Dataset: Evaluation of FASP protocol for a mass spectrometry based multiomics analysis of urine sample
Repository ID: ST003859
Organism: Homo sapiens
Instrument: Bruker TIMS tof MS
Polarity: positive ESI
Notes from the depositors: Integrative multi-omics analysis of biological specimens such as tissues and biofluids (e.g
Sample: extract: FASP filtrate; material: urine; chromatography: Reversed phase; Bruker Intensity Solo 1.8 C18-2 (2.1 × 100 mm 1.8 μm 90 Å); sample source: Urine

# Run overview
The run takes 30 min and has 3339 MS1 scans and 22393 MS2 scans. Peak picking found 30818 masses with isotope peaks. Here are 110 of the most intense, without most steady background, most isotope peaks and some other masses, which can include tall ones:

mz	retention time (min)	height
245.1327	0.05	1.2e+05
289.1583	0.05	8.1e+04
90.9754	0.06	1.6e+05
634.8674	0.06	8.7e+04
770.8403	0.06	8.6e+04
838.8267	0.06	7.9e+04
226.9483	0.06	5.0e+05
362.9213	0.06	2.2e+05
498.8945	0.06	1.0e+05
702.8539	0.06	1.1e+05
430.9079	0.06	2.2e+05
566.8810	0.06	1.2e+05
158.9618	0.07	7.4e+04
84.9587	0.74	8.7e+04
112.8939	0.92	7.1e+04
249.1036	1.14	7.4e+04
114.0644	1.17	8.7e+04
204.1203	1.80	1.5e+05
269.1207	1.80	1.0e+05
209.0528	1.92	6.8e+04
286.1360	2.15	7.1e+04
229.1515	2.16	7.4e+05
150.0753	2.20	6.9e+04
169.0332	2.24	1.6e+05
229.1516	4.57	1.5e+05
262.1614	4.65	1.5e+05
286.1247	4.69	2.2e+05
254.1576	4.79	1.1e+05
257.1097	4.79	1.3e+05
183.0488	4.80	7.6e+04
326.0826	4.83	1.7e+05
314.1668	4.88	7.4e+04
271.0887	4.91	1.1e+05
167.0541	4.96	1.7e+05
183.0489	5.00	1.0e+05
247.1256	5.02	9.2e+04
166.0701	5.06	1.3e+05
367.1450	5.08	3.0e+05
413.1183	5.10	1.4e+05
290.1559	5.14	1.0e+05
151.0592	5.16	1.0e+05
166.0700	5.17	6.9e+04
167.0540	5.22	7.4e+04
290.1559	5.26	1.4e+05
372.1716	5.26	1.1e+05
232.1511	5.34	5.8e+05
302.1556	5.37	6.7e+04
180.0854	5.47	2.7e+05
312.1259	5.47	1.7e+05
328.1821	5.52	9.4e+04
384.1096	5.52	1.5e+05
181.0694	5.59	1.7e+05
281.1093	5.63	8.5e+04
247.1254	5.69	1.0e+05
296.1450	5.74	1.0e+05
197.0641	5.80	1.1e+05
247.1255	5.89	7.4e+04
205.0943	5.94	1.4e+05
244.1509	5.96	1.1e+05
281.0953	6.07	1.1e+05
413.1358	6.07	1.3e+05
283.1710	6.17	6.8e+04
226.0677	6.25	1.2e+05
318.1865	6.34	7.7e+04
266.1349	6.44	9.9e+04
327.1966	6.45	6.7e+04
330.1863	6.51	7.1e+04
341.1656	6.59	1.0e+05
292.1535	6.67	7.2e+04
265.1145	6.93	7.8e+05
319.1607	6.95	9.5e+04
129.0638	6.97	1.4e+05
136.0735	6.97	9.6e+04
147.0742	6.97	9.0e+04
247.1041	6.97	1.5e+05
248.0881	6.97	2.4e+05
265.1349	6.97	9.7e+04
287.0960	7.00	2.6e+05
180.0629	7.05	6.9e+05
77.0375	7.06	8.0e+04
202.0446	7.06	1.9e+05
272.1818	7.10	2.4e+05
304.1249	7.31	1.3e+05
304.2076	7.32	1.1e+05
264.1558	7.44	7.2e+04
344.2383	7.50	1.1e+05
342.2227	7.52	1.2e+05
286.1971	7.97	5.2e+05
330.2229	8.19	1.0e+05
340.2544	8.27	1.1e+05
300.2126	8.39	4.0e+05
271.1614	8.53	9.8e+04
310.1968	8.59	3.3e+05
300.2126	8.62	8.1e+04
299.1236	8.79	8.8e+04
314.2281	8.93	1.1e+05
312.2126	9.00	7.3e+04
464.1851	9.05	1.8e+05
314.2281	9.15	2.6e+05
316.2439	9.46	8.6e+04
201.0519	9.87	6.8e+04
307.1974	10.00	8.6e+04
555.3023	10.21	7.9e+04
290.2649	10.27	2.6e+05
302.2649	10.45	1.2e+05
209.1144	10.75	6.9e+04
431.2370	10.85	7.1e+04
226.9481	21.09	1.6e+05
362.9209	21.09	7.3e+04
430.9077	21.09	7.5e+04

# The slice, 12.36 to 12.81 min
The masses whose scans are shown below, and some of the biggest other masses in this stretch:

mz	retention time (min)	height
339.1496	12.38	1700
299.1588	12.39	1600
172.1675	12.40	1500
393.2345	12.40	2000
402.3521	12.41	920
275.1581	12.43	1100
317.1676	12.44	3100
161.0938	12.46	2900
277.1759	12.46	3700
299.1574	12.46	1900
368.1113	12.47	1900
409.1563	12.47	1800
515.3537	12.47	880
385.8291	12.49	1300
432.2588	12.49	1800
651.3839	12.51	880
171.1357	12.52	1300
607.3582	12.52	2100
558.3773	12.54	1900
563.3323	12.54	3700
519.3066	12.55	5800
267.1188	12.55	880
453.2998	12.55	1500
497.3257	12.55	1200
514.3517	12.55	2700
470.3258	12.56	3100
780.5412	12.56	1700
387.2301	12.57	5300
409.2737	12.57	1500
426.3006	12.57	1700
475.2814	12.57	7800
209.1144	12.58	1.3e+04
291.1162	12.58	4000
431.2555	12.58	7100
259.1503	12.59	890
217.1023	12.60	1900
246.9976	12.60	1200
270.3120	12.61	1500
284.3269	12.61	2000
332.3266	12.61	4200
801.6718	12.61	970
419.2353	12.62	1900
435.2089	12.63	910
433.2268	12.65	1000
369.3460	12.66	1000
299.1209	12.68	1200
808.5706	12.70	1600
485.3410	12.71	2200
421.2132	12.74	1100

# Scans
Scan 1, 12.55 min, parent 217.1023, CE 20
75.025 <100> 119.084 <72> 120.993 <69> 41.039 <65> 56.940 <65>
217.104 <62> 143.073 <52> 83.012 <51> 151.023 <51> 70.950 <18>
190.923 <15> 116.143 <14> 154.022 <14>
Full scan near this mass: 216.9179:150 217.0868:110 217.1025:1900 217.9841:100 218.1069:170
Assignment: Fragments with one fitting formula: 41.039 C3H5+.

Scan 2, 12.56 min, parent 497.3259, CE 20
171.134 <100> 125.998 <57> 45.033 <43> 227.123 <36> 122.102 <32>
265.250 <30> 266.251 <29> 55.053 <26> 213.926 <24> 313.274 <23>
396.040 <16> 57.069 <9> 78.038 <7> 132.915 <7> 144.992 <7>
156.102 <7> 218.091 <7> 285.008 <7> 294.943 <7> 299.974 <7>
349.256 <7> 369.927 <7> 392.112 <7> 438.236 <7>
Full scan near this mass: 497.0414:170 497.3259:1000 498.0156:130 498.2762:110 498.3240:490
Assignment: Fragments with one fitting formula: 57.069 C4H9+, 55.053 C4H7+, 45.033 C2H5O+.

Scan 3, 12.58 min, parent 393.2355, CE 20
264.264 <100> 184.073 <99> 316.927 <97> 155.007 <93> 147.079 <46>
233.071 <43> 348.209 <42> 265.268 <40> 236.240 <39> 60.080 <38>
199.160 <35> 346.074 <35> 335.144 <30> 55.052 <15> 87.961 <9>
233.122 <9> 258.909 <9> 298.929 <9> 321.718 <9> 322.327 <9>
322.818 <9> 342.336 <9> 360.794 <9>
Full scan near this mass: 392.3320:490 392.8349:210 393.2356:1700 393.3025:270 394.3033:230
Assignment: Fragments with one fitting formula: 60.080 C3H10N+, 55.052 C4H7+.

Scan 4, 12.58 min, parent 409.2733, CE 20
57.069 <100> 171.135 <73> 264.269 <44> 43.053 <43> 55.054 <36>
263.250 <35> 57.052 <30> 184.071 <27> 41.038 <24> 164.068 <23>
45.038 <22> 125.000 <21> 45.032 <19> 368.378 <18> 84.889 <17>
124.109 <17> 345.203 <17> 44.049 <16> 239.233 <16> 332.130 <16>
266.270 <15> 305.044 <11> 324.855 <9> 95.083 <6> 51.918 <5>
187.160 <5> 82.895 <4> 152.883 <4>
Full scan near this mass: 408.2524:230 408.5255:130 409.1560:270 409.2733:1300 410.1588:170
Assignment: Fragments with one fitting formula: 57.069 C4H9+, 55.054 C4H7+, 45.032 C2H5O+, 44.049 C2H6N+, 43.053 C3H7+, 41.038 C3H5+.

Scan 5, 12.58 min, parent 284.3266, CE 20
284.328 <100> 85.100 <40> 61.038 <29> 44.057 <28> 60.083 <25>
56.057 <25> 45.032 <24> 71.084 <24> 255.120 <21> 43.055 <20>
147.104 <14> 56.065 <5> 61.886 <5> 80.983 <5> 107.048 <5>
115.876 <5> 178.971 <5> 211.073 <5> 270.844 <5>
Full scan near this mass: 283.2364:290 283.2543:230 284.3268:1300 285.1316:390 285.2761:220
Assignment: The ion is C19H42N+. A better scan would help confirm this.

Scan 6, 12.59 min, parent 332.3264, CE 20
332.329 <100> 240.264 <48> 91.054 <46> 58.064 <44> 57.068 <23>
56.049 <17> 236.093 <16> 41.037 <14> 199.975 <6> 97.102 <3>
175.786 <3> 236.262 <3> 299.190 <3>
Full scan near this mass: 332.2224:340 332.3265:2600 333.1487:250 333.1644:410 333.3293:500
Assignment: Likely Benzyl-dimethyl-tetradecylammonium, CCCCCCCCCCCCCC[N+](C)(C)Cc1ccccc1 or a close isomer (C23H42N, [M]+). Estimated probability 0.90.
Fragment ions: 41.037: C3H5+; 56.049: C3H6N+; 57.068: C4H9+; 58.064: C3H8N+; 91.054: C7H7+; 97.102: C7H13+; 332.329: C23H42N+ precursor

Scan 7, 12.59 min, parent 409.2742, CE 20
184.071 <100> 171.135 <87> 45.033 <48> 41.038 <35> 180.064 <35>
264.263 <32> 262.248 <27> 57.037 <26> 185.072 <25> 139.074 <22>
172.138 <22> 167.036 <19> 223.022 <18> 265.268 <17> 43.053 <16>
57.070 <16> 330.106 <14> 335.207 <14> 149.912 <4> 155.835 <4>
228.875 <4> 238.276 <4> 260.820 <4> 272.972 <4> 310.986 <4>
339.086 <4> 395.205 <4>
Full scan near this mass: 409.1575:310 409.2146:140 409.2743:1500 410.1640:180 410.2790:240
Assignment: Fragments with one fitting formula: 57.070 C4H9+, 45.033 C2H5O+, 43.053 C3H7+, 41.038 C3H5+.

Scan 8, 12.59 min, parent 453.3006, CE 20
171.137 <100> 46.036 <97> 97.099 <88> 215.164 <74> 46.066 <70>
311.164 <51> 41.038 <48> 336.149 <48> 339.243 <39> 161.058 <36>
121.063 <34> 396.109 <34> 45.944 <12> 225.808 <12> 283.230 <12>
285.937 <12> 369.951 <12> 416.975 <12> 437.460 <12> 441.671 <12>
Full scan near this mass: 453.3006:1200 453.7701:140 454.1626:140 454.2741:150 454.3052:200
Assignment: Fragments with one fitting formula: 97.099 C7H13+, 46.066 C2H8N+, 41.038 C3H5+.

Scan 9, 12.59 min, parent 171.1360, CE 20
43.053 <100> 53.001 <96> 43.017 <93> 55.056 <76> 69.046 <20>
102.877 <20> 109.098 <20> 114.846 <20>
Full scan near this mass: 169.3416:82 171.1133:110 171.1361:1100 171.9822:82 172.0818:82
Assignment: Candidate ion formulas, none certain: C10H19O2+, score 0.62. Assuming C10H19O2+: assigned product ions: 55.056 C4H7+, 53.001 C3HO+, 43.053 C3H7+, 43.017 C2H3O+.

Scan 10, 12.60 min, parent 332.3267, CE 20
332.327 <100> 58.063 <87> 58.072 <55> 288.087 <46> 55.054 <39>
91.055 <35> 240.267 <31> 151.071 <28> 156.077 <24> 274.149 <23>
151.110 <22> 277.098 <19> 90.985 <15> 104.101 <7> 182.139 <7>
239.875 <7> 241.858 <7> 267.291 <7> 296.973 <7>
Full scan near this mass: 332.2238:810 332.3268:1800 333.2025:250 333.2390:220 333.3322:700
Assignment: Tentatively Benzyl-dimethyl-tetradecylammonium, CCCCCCCCCCCCCC[N+](C)(C)Cc1ccccc1 or a related isomer (C23H42N, [M]+).

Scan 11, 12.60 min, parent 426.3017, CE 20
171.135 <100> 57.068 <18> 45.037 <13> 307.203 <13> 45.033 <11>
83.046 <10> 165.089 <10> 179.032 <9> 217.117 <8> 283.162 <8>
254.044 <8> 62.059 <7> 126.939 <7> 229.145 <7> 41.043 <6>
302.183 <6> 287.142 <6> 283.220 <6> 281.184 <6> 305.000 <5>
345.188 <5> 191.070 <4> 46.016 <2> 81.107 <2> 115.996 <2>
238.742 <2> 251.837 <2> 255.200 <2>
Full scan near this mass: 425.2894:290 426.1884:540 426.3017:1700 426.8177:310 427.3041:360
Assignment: Fragments with one fitting formula: 62.059 C2H8NO+, 57.068 C4H9+, 45.033 C2H5O+.

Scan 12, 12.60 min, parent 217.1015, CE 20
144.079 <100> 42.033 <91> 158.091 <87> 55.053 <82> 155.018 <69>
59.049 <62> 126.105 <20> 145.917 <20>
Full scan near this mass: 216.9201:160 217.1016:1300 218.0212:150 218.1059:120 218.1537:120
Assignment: Fragments with one fitting formula: 59.049 C3H7O+, 55.053 C4H7+, 42.033 C2H4N+.

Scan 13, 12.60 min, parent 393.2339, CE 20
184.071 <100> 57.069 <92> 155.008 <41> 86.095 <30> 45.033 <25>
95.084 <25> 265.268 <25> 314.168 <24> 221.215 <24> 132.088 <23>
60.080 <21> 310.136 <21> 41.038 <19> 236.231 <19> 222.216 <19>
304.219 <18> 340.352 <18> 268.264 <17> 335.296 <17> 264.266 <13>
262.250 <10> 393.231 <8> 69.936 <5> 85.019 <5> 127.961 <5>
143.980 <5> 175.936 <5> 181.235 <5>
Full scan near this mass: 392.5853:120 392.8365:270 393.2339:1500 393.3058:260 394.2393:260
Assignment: Fragments with one fitting formula: 86.095 C5H12N+, 60.080 C3H10N+, 57.069 C4H9+, 45.033 C2H5O+, 41.038 C3H5+.

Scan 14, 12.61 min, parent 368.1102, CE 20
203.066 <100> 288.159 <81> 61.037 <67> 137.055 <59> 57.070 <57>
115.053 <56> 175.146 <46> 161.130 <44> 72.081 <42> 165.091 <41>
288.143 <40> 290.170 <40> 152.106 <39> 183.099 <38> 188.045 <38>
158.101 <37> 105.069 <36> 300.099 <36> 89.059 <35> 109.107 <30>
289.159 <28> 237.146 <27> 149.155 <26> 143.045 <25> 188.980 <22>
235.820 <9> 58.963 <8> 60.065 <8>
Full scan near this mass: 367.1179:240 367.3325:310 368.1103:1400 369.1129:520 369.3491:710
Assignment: Neutral losses: HPO3 to 288.143, C6H12O6 to 188.045. Fragments with one fitting formula: 89.059 C4H9O2+, 72.081 C4H10N+, 57.070 C4H9+. Often a marker: 89.059 (polyethylene glycol unit); isomers are possible.

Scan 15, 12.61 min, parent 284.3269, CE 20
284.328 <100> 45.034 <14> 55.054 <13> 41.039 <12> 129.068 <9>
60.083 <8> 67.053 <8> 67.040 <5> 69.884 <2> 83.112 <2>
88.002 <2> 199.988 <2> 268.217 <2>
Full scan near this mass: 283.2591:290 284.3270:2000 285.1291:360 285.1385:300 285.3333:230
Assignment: The ion is C19H42N+. A better scan would help confirm this.

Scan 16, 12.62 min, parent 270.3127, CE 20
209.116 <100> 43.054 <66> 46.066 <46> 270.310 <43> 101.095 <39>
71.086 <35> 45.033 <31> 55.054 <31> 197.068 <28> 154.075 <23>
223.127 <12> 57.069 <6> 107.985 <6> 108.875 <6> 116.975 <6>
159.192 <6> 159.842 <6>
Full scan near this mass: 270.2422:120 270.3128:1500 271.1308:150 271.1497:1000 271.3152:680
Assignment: Tentative composition C18H40N+. Much of the strong signal is not assigned to this ion.

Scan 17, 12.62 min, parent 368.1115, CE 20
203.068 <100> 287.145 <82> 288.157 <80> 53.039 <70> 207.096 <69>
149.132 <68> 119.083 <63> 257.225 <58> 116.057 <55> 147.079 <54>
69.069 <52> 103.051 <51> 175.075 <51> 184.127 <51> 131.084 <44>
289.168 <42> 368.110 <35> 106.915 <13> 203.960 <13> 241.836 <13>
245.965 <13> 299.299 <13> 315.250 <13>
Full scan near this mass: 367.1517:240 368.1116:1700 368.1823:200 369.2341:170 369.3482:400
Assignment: Neutral losses: SO3 to 288.157. Fragments with one fitting formula: 69.069 C5H9+.

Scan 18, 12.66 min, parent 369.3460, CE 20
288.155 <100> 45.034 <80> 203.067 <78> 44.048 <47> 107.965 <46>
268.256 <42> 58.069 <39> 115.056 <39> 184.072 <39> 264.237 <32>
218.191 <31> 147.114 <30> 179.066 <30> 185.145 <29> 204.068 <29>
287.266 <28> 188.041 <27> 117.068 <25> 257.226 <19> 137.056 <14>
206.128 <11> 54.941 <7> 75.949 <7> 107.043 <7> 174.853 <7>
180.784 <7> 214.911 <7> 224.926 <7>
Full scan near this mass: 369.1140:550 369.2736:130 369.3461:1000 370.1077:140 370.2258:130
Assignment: Fragments with one fitting formula: 45.034 C2H5O+, 44.048 C2H6N+. The spectrum may be mixed.

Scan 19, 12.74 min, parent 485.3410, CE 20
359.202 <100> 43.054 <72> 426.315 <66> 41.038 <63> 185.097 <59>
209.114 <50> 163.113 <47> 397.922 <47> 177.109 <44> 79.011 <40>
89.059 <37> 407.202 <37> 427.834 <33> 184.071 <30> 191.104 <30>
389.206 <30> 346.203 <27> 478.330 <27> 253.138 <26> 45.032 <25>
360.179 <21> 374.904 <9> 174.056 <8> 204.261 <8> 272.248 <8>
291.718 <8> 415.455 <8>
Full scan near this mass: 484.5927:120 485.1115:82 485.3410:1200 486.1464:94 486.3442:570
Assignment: Fragments with one fitting formula: 89.059 C4H9O2+, 45.032 C2H5O+, 43.054 C3H7+, 41.038 C3H5+. Often a marker: 89.059 (polyethylene glycol unit); isomers are possible.

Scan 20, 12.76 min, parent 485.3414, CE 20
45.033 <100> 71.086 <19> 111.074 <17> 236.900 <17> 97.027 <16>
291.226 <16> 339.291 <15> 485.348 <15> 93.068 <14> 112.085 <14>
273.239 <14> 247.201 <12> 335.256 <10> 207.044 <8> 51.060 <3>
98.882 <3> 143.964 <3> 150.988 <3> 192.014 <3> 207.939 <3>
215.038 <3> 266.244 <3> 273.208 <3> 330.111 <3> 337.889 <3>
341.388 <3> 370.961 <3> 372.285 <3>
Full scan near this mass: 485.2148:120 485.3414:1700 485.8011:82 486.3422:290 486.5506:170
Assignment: Fragments with one fitting formula: 71.086 C5H11+, 45.033 C2H5O+.

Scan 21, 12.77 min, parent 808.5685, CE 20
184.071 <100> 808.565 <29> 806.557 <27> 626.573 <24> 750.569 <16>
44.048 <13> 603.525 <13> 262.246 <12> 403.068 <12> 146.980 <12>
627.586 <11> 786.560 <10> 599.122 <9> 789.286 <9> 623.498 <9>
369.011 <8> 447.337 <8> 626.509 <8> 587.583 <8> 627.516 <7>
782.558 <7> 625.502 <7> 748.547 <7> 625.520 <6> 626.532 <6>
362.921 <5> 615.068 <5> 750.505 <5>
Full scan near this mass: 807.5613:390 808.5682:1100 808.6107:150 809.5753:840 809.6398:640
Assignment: Tentative composition C44H84NNaO8P+. This ion alone may not settle the call. Estimated probability 0.58.
Fragment ions: 44.048: C2H6N+; 146.980: C2H5NaO4P+; 750.505: C40H74NNaO8P+ (C4H10 lost)

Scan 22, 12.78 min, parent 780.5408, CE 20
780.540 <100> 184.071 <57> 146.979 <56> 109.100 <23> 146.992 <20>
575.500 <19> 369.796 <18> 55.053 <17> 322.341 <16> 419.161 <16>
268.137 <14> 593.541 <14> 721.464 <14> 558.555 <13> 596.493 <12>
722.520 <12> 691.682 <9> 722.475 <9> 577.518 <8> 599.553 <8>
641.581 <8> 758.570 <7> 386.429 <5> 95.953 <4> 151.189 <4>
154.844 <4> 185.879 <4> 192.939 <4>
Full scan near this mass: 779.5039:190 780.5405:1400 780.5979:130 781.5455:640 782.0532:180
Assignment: Tentative composition C42H80NNaO8P+. A better scan would help confirm this. Estimated probability 0.90.
Fragment ions: 55.053: C4H7+; 109.100: C8H13+; 641.581: C41H78NaO3+ (CH2NO5P lost); 722.475: C38H70NNaO8P+ (C4H10 lost); 780.540: C42H80NNaO8P+ precursor

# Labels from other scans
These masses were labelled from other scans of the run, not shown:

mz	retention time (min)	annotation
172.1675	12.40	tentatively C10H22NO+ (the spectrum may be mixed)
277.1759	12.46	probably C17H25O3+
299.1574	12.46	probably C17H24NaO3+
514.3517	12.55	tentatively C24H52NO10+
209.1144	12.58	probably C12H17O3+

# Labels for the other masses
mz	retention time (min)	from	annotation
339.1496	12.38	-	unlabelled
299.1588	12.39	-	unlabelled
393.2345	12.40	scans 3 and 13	unlabelled
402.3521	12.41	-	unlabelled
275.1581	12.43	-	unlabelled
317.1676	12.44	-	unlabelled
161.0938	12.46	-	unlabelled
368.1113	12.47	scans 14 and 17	unlabelled
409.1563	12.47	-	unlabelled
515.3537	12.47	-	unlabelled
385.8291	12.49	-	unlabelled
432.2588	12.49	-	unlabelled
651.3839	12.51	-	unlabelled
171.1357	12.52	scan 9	unlabelled
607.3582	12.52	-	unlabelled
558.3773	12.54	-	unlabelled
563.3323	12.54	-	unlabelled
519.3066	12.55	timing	probably [M+Na]+ of the molecule that gives 514.3517 (tentatively C24H48O10)
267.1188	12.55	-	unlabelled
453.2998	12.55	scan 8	unlabelled
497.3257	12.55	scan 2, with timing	probably [M+H]+ of the molecule that gives 514.3517 (tentatively C24H48O10)
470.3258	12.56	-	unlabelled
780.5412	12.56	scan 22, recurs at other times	tentatively C42H80NNaO8P+ (perhaps background, or a peak's tail)
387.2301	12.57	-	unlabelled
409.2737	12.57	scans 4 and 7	unlabelled
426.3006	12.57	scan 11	unlabelled
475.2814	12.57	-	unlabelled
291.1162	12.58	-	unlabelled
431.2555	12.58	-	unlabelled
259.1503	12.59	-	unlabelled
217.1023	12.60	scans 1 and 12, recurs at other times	unlabelled (perhaps background, or a peak's tail)
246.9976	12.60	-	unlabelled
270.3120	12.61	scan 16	tentatively C18H40N+ (the spectrum may be mixed)
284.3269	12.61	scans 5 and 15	probably C19H42N+
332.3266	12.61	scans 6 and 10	likely Benzyl-dimethyl-tetradecylammonium or an isomer, C23H42N [M]+, usually a lab contaminant
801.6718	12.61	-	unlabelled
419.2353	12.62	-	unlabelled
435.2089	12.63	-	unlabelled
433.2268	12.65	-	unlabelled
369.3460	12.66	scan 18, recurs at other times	unlabelled (perhaps background, or a peak's tail)
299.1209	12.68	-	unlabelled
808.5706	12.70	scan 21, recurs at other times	tentatively C44H84NNaO8P+ (perhaps background, or a peak's tail)
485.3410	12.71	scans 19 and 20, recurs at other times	unlabelled (perhaps background, or a peak's tail)
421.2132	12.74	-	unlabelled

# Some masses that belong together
- At 12.55 min, 3 masses probably come from one molecule, C24H48O10: 514.3517 [M+NH4]+, 497.3257 [M+H]+ and 519.3066 [M+Na]+.